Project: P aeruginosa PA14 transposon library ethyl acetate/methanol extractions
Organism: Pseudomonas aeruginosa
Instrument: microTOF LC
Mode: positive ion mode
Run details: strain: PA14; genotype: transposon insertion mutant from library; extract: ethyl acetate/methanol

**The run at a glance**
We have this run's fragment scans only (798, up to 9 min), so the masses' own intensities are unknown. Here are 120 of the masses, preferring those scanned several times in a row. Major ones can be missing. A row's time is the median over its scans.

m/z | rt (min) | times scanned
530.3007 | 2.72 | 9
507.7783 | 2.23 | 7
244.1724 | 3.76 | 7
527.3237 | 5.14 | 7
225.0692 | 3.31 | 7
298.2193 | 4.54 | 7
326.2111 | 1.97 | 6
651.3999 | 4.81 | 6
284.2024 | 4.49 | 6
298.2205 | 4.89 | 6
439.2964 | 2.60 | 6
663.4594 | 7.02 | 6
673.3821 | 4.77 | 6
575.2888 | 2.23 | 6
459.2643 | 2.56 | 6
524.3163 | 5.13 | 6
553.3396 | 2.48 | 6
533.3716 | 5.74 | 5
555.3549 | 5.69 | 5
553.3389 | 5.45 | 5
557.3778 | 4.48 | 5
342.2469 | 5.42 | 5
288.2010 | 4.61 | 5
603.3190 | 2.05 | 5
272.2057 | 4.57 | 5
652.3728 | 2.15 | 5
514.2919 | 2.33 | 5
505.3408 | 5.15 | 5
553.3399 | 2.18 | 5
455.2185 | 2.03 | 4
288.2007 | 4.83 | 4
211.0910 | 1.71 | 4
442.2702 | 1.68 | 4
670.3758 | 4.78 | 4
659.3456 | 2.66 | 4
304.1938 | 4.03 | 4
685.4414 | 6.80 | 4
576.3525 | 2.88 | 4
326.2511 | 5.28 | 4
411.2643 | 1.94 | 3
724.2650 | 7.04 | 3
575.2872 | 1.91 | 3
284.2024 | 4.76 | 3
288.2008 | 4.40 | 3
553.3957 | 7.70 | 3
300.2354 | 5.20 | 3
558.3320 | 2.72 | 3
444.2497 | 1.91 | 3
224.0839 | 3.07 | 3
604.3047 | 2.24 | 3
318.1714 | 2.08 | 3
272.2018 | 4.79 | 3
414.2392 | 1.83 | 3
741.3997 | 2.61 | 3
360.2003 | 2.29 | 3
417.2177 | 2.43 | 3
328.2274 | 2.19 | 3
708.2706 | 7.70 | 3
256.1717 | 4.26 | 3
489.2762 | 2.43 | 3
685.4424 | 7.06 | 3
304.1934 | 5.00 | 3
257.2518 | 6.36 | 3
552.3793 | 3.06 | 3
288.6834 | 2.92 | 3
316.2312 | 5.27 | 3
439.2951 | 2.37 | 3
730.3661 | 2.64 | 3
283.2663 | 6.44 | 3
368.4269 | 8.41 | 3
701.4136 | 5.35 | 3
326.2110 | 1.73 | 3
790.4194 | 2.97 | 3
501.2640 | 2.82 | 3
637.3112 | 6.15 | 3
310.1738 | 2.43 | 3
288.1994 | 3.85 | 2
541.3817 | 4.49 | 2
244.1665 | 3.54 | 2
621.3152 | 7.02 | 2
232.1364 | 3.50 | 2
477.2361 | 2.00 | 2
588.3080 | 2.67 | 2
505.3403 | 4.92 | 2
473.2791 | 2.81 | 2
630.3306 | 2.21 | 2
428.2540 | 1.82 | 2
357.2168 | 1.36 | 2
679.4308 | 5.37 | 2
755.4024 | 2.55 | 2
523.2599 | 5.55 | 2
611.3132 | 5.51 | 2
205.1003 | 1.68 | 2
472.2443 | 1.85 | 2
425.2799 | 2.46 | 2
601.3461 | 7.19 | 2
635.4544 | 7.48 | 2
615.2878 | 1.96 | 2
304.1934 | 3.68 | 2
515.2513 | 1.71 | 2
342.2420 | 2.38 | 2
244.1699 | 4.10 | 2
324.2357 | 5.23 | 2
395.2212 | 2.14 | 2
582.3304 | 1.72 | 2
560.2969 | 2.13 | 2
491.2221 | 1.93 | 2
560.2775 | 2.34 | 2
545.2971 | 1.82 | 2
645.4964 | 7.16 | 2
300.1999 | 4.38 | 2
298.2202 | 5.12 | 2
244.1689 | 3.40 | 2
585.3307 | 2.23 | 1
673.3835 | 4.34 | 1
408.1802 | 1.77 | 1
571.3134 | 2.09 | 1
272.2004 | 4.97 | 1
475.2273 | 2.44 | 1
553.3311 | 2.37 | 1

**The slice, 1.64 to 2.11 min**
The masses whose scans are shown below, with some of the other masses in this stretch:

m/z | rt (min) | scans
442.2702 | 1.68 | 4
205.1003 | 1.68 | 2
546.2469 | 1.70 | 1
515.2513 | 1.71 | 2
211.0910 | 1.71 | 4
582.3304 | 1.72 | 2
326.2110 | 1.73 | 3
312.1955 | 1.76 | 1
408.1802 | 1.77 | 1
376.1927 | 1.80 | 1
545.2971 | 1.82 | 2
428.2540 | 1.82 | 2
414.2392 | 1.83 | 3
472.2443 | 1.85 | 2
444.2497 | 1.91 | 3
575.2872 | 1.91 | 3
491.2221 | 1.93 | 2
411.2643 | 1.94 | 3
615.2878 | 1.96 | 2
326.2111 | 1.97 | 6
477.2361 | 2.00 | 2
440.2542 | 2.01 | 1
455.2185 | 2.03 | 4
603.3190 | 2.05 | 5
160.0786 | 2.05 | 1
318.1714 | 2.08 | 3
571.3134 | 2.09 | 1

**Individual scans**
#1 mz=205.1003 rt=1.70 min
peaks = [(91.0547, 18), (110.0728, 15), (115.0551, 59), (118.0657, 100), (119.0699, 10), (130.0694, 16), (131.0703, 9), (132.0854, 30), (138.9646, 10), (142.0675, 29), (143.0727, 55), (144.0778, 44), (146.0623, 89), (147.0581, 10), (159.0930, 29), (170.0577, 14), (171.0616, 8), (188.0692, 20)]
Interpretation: C11H13N2O2+; most likely C11H12N2O2 as [M+H]+. No structure assigned. Confidence 0.77.
Structure candidates for C11H12N2O2 [M+H]+, most likely first:
- Tryptophan, NC(Cc1c[nH]c2ccccc12)C(=O)O, p=21%
- something else, p=79%
Peak assignments:
- m/z 188.0692 C11H10NO2+ loss of NH3
- m/z 159.0930 C10H11N2+ loss of CH2O2
- m/z 118.0657 C8H8N+ loss of C3H5NO2
- m/z 115.0551 C9H7+ loss of C2H6N2O2
- m/z 91.0547 C7H7+

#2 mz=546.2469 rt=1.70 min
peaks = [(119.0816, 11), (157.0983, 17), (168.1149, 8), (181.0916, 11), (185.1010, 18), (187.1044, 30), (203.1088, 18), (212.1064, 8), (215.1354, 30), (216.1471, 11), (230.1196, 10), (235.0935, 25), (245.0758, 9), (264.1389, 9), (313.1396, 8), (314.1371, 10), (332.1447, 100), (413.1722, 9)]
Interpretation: C22H36N5O11+; most likely C22H35N5O11 as [M+H]+. No structure assigned. This scan alone may not settle the call. Confidence 0.80.
Structure candidates for C22H35N5O11 [M+H]+, most likely first:
- CC(C)C(NC(=O)C(N)CC(=O)O)C(=O)N1CCCC1C(=O)NC(CO)C(=O)NC(CCC(=O)O)C(=O)O (in silico), p=15%
- something else, p=85%
Peak assignments:
- m/z 413.1722 C15H29N2O11+
- m/z 314.1371 C13H20N3O6+
- m/z 264.1389 C18H18NO+
- m/z 245.0758 C9H13N2O6+
- m/z 235.0935 C8H15N2O6+
- m/z 230.1196 C14H16NO2+
- m/z 212.1064 C14H14NO+
- m/z 203.1088 C13H15O2+
- m/z 181.0916 C4H13N4O4+
- m/z 157.0983 C7H13N2O2+
- m/z 119.0816 C4H11N2O2+

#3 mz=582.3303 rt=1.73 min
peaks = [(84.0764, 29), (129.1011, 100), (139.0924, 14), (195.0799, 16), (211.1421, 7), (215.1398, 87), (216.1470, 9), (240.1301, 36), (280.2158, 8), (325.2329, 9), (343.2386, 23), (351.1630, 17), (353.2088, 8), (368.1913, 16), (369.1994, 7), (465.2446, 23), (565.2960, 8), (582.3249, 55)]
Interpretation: C26H44N7O8+; most likely C26H43N7O8 as [M+H]+. No structure assigned. Confidence 0.90.
Structure candidates for C26H43N7O8 [M+H]+, most likely first:
- CC(C)C(NC(=O)C1CCCN1C(=O)C(CCCCN)NC(=O)C(CCC(N)=O)NC(=O)C1CCC(=O)N1)C(=O)O (in silico), p=17%
- something else, p=83%
Peak assignments:
- m/z 582.3249 precursor
- m/z 565.2960 C26H41N6O8+ loss of NH3
- m/z 343.2386 C21H31N2O2+
- m/z 280.2158 C14H26N5O+
- m/z 240.1301 C6H18N5O5+
- m/z 215.1398 C10H19N2O3+
- m/z 195.0799 C14H11O+
- m/z 129.1011 C6H13N2O+

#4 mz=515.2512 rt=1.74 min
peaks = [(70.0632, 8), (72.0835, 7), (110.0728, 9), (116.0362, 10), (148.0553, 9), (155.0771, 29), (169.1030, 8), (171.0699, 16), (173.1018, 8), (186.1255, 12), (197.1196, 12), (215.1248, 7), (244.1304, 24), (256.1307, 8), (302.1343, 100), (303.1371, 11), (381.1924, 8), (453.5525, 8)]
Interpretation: C21H35N6O9+; most likely C21H34N6O9 as [M+H]+. No structure assigned. This scan alone may not settle the call. Confidence 0.83.
Structure candidates for C21H34N6O9 [M+H]+, most likely first:
- CC(C)C(NC(=O)C(N)CC(N)=O)C(=O)N1CCCC1C(=O)NCC(=O)NC(CCC(=O)O)C(=O)O (in silico), p=17%
- something else, p=83%
Peak assignments:
- m/z 302.1343 C12H20N3O6+
- m/z 215.1248 C7H15N6O2+
- m/z 173.1018 C6H13N4O2+

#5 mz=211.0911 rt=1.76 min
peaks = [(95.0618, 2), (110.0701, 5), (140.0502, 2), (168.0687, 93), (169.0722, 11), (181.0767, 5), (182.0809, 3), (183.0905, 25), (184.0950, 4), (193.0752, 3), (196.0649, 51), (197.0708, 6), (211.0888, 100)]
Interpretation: Ion formula probably C10H15N2OS+. This ion alone may not settle the call.

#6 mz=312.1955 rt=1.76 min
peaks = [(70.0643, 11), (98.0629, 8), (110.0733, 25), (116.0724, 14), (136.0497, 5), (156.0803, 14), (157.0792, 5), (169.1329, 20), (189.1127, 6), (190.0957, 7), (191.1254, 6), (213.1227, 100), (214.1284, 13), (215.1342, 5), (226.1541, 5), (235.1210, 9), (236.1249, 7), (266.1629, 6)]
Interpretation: [M+H]+ of C15H25N3O4; a weak lead is Val-pro-pro, CC(C)C(N)C(=O)N1CCCC1C(=O)N1CCCC1C(=O)O or something close to it. This scan alone may not settle the call. Confidence 0.52.
Structure candidates for C15H25N3O4 [M+H]+, most likely first:
- Val-pro-pro, CC(C)C(N)C(=O)N1CCCC1C(=O)N1CCCC1C(=O)O, p=32%
- something else, p=68%
Peak assignments:
- m/z 226.1541 C11H20N3O2+ loss of C4H6O2
- m/z 213.1227 C10H17N2O3+ loss of C5H9NO
- m/z 189.1127 C9H17O4+
- m/z 169.1329 C9H17N2O+
- m/z 156.0803 C11H10N+
- m/z 136.0497 C6H6N3O+
- m/z 116.0724 C5H10NO2+
- m/z 70.0643 C4H8N+

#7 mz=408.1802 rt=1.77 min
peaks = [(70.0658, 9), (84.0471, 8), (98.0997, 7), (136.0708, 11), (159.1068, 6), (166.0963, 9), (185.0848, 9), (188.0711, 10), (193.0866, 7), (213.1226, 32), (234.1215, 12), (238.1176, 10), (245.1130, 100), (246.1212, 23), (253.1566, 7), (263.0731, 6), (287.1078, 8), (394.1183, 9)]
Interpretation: C19H26N3O7+; most likely C19H25N3O7 as [M+H]+. No structure assigned. This scan alone may not settle the call. Confidence 0.76.
Structure candidates for C19H25N3O7 [M+H]+, most likely first:
- Tyr-Pro-Glu, NC(Cc1ccc(O)cc1)C(=O)N1CCCC1C(=O)NC(CCC(=O)O)C(=O)O, p=22%
- Tyr-Glu-Pro, NC(Cc1ccc(O)cc1)C(=O)NC(CCC(=O)O)C(=O)N1CCCC1C(=O)O, p=4%
- COC(=O)CC(NC(=O)C1CCCN1C(=O)C(N)Cc1ccc(O)cc1)C(=O)O (in silico), p=3%
- something else, p=71%
Peak assignments:
- m/z 263.0731 C17H11O3+
- m/z 245.1130 C10H17N2O5+
- m/z 238.1176 C11H16N3O3+
- m/z 213.1226 C10H17N2O3+
- m/z 193.0866 C11H13O3+
- m/z 188.0711 C11H10NO2+
- m/z 166.0963 C8H12N3O+
- m/z 136.0708 C3H10N3O3+
- m/z 70.0658 C4H8N+

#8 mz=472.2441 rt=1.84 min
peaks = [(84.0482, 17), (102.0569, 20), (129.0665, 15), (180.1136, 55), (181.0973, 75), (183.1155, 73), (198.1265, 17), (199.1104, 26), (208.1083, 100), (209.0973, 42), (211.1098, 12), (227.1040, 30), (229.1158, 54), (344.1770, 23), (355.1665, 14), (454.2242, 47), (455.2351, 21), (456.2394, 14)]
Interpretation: Ion formula probably C20H34N5O8+. This scan alone may not settle the call. Confidence 0.84.
Peak assignments:
- m/z 454.2242 C20H32N5O7+ loss of H2O
- m/z 344.1770 C10H26N5O8+
- m/z 209.0973 C15H13O+
- m/z 208.1083 C10H14N3O2+
- m/z 199.1104 C14H15O+
- m/z 198.1265 C14H16N+
- m/z 183.1155 C14H15+
- m/z 181.0973 C9H13N2O2+
- m/z 180.1136 C9H14N3O+
- m/z 129.0665 C5H9N2O2+

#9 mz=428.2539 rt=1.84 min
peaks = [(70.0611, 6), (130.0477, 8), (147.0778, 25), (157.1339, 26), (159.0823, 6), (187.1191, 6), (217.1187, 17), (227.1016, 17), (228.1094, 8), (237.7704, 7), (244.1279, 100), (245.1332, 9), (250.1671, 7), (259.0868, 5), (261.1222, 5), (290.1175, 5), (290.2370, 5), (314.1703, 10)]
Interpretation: C19H34N5O6+; most likely C19H33N5O6 as [M+H]+. No structure assigned. This scan alone may not settle the call. Confidence 0.82.
Structure candidates for C19H33N5O6 [M+H]+, most likely first:
- CCC(C)C(NC(=O)C(C)N)C(=O)N1CCCC1C(=O)NC(CCC(N)=O)C(=O)O (in silico), p=11%
- CC(C)CC(NC(=O)C(C)N)C(=O)N1CCCC1C(=O)NC(CCC(N)=O)C(=O)O (in silico), p=7%
- something else, p=82%
Peak assignments:
- m/z 314.1703 C14H24N3O5+
- m/z 290.2370 C16H28N5+
- m/z 261.1222 C9H17N4O5+
- m/z 228.1094 C8H14N5O3+
- m/z 227.1016 C10H15N2O4+
- m/z 217.1187 C9H17N2O4+
- m/z 187.1191 C7H15N4O2+
- m/z 157.1339 C8H17N2O+
- m/z 147.0778 C5H11N2O3+

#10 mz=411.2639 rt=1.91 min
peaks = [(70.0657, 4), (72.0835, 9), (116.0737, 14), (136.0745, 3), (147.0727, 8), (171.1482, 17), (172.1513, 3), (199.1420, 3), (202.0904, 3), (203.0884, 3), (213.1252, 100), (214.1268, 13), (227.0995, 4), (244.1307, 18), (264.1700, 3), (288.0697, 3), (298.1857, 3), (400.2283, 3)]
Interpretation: [M+H]+ of C20H34N4O5; a weak lead is CC(C)C(N)C(=O)NC(C(=O)N1CCCC1C(=O)N1CCCC1C(=O)O)C(C)C or something close to it. Confidence 0.67.
Peak assignments:
- m/z 244.1307 C10H18N3O4+
- m/z 171.1482 C9H19N2O+
- m/z 70.0657 C4H8N+

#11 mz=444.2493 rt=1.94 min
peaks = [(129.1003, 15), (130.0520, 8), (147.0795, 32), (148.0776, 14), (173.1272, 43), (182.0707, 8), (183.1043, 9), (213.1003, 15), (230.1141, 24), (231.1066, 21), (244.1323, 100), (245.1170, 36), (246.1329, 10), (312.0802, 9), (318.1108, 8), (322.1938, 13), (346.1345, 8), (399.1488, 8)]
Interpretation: C19H34N5O7+; most likely C19H33N5O7 as [M+H]+. No structure assigned. This scan alone may not settle the call. Confidence 0.89.
Structure candidates for C19H33N5O7 [M+H]+, most likely first:
- CC(C)C(NC(=O)C(N)C(C)O)C(=O)N1CCCC1C(=O)NC(CCC(N)=O)C(=O)O (in silico), p=6%
- CCC(C)C(NC(=O)C(N)CO)C(=O)N1CCCC1C(=O)NC(CCC(N)=O)C(=O)O (in silico), p=4%
- something else, p=90%
Peak assignments:
- m/z 346.1345 C12H20N5O7+ loss of C7H14
- m/z 322.1938 C13H28N3O6+
- m/z 246.1329 C11H20NO5+
- m/z 244.1323 C15H18NO2+
- m/z 231.1066 C8H15N4O4+
- m/z 230.1141 C9H16N3O4+
- m/z 182.0707 C11H8N3+
- m/z 147.0795 C10H11O+

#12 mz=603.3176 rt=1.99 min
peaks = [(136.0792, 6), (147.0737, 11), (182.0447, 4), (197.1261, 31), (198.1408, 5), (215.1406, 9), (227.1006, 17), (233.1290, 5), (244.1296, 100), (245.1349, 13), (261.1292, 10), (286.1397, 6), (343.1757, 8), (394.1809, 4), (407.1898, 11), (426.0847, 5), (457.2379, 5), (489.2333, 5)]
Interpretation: Ion formula probably C29H43N6O8+. This scan alone may not settle the call. Confidence 0.65.
Structure candidates for C29H42N6O8 [M+H]+, most likely first:
- CC(C)C(N)C(=O)N1CCCC1C(=O)NC(Cc1ccc(O)cc1)C(=O)N1CCCC1C(=O)NC(CCC(N)=O)C(=O)O, p=24%
- CC(C)C(NC(=O)C1CCCN1)C(=O)NC(Cc1ccc(O)cc1)C(=O)NC(CCC(N)=O)C(=O)N1CCCC1C(=O)O (in silico), p=4%
- something else, p=72%
Peak assignments:
- m/z 489.2333 C24H33N4O7+
- m/z 286.1397 C12H20N3O5+
- m/z 244.1296 C10H18N3O4+
- m/z 233.1290 C13H17N2O2+

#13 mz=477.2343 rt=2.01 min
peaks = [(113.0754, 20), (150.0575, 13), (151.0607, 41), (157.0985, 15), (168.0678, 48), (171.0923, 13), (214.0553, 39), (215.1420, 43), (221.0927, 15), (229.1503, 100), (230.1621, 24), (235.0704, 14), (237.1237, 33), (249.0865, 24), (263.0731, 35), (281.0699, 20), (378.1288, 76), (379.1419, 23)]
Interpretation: Ion formula probably C20H37N4O7S+. This scan alone may not settle the call. Confidence 0.71.
Peak assignments:
- m/z 379.1419 C17H23N4O4S+
- m/z 378.1288 C14H24N3O7S+ loss of C6H13N
- m/z 281.0699 C10H17O7S+
- m/z 249.0865 C12H13N2O4+
- m/z 237.1237 C12H17N2O3+
- m/z 235.0704 C11H11N2O4+
- m/z 229.1503 C10H21N4S+
- m/z 221.0927 C11H13N2O3+
- m/z 215.1420 C15H19O+
- m/z 171.0923 C11H11N2+
- m/z 168.0678 C5H14NO3S+
- m/z 157.0985 C7H13N2O2+
- m/z 150.0575 C5H12NO2S+

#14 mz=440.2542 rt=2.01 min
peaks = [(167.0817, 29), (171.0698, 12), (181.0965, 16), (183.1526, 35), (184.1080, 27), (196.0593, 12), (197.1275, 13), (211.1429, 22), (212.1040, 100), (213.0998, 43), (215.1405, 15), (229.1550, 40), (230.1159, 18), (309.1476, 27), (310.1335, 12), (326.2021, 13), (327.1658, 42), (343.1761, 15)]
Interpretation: C20H34N5O6+; most likely C20H33N5O6 as [M+H]+. No structure assigned. This scan alone may not settle the call. Confidence 0.87.
Structure candidates for C20H33N5O6 [M+H]+, most likely first:
- CCC(C)C(N)C(=O)N1CCCC1C(=O)NC(CC(N)=O)C(=O)N1CCCC1C(=O)O (in silico), p=5%
- CC(C)CC(N)C(=O)N1CCCC1C(=O)NC(CC(N)=O)C(=O)N1CCCC1C(=O)O (in silico), p=5%
- something else, p=90%
Peak assignments:
- m/z 343.1761 C18H23N4O3+
- m/z 327.1658 C14H23N4O5+
- m/z 326.2021 C11H28N5O6+
- m/z 229.1550 C11H21N2O3+
- m/z 212.1040 C9H14N3O3+
- m/z 211.1429 C11H19N2O2+
- m/z 197.1275 C10H17N2O2+
- m/z 196.0593 C9H10NO4+
- m/z 184.1080 C8H14N3O2+
- m/z 181.0965 C9H13N2O2+
- m/z 167.0817 C8H11N2O2+

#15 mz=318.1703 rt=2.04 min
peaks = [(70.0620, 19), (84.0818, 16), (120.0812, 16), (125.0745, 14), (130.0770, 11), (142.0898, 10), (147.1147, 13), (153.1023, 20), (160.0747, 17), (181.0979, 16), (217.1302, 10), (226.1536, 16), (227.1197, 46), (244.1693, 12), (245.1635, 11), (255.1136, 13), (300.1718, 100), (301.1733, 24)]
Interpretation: Ion formula probably C18H24NO4+. This scan alone may not settle the call. Some main peaks are unassigned, so the spectrum may be mixed.

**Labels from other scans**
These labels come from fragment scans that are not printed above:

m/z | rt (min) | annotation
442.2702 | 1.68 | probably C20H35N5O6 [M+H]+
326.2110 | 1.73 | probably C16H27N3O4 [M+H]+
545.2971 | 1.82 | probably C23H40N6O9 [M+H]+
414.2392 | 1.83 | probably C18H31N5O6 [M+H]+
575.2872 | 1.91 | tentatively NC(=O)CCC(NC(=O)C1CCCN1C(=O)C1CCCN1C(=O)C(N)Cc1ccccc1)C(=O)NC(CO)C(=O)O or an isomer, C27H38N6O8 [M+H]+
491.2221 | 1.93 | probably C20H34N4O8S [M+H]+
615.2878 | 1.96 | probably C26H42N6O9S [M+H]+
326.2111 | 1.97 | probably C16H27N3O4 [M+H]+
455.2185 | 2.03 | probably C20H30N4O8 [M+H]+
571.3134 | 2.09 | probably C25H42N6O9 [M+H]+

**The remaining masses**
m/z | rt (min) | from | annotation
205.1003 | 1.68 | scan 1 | probably C11H12N2O2 [M+H]+
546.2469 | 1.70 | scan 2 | probably C22H35N5O11 [M+H]+
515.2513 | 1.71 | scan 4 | probably C21H34N6O9 [M+H]+
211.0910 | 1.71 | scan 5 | tentatively C10H15N2OS+
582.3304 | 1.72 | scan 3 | probably C26H43N7O8 [M+H]+
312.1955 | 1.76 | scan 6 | tentatively Val-pro-pro or an isomer, C15H25N3O4 [M+H]+
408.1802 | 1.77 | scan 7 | probably C19H25N3O7 [M+H]+
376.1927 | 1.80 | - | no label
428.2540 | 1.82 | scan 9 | probably C19H33N5O6 [M+H]+
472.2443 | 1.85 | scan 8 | tentatively C20H34N5O8+
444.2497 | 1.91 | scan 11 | probably C19H33N5O7 [M+H]+
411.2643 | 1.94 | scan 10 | tentatively CC(C)C(N)C(=O)NC(C(=O)N1CCCC1C(=O)N1CCCC1C(=O)O)C(C)C or an isomer, C20H34N4O5 [M+H]+
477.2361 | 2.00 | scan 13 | tentatively C20H37N4O7S+
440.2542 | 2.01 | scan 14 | probably C20H33N5O6 [M+H]+
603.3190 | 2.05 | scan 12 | tentatively C29H43N6O8+
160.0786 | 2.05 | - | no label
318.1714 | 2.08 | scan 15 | tentatively C18H24NO4+ (the spectrum may be mixed)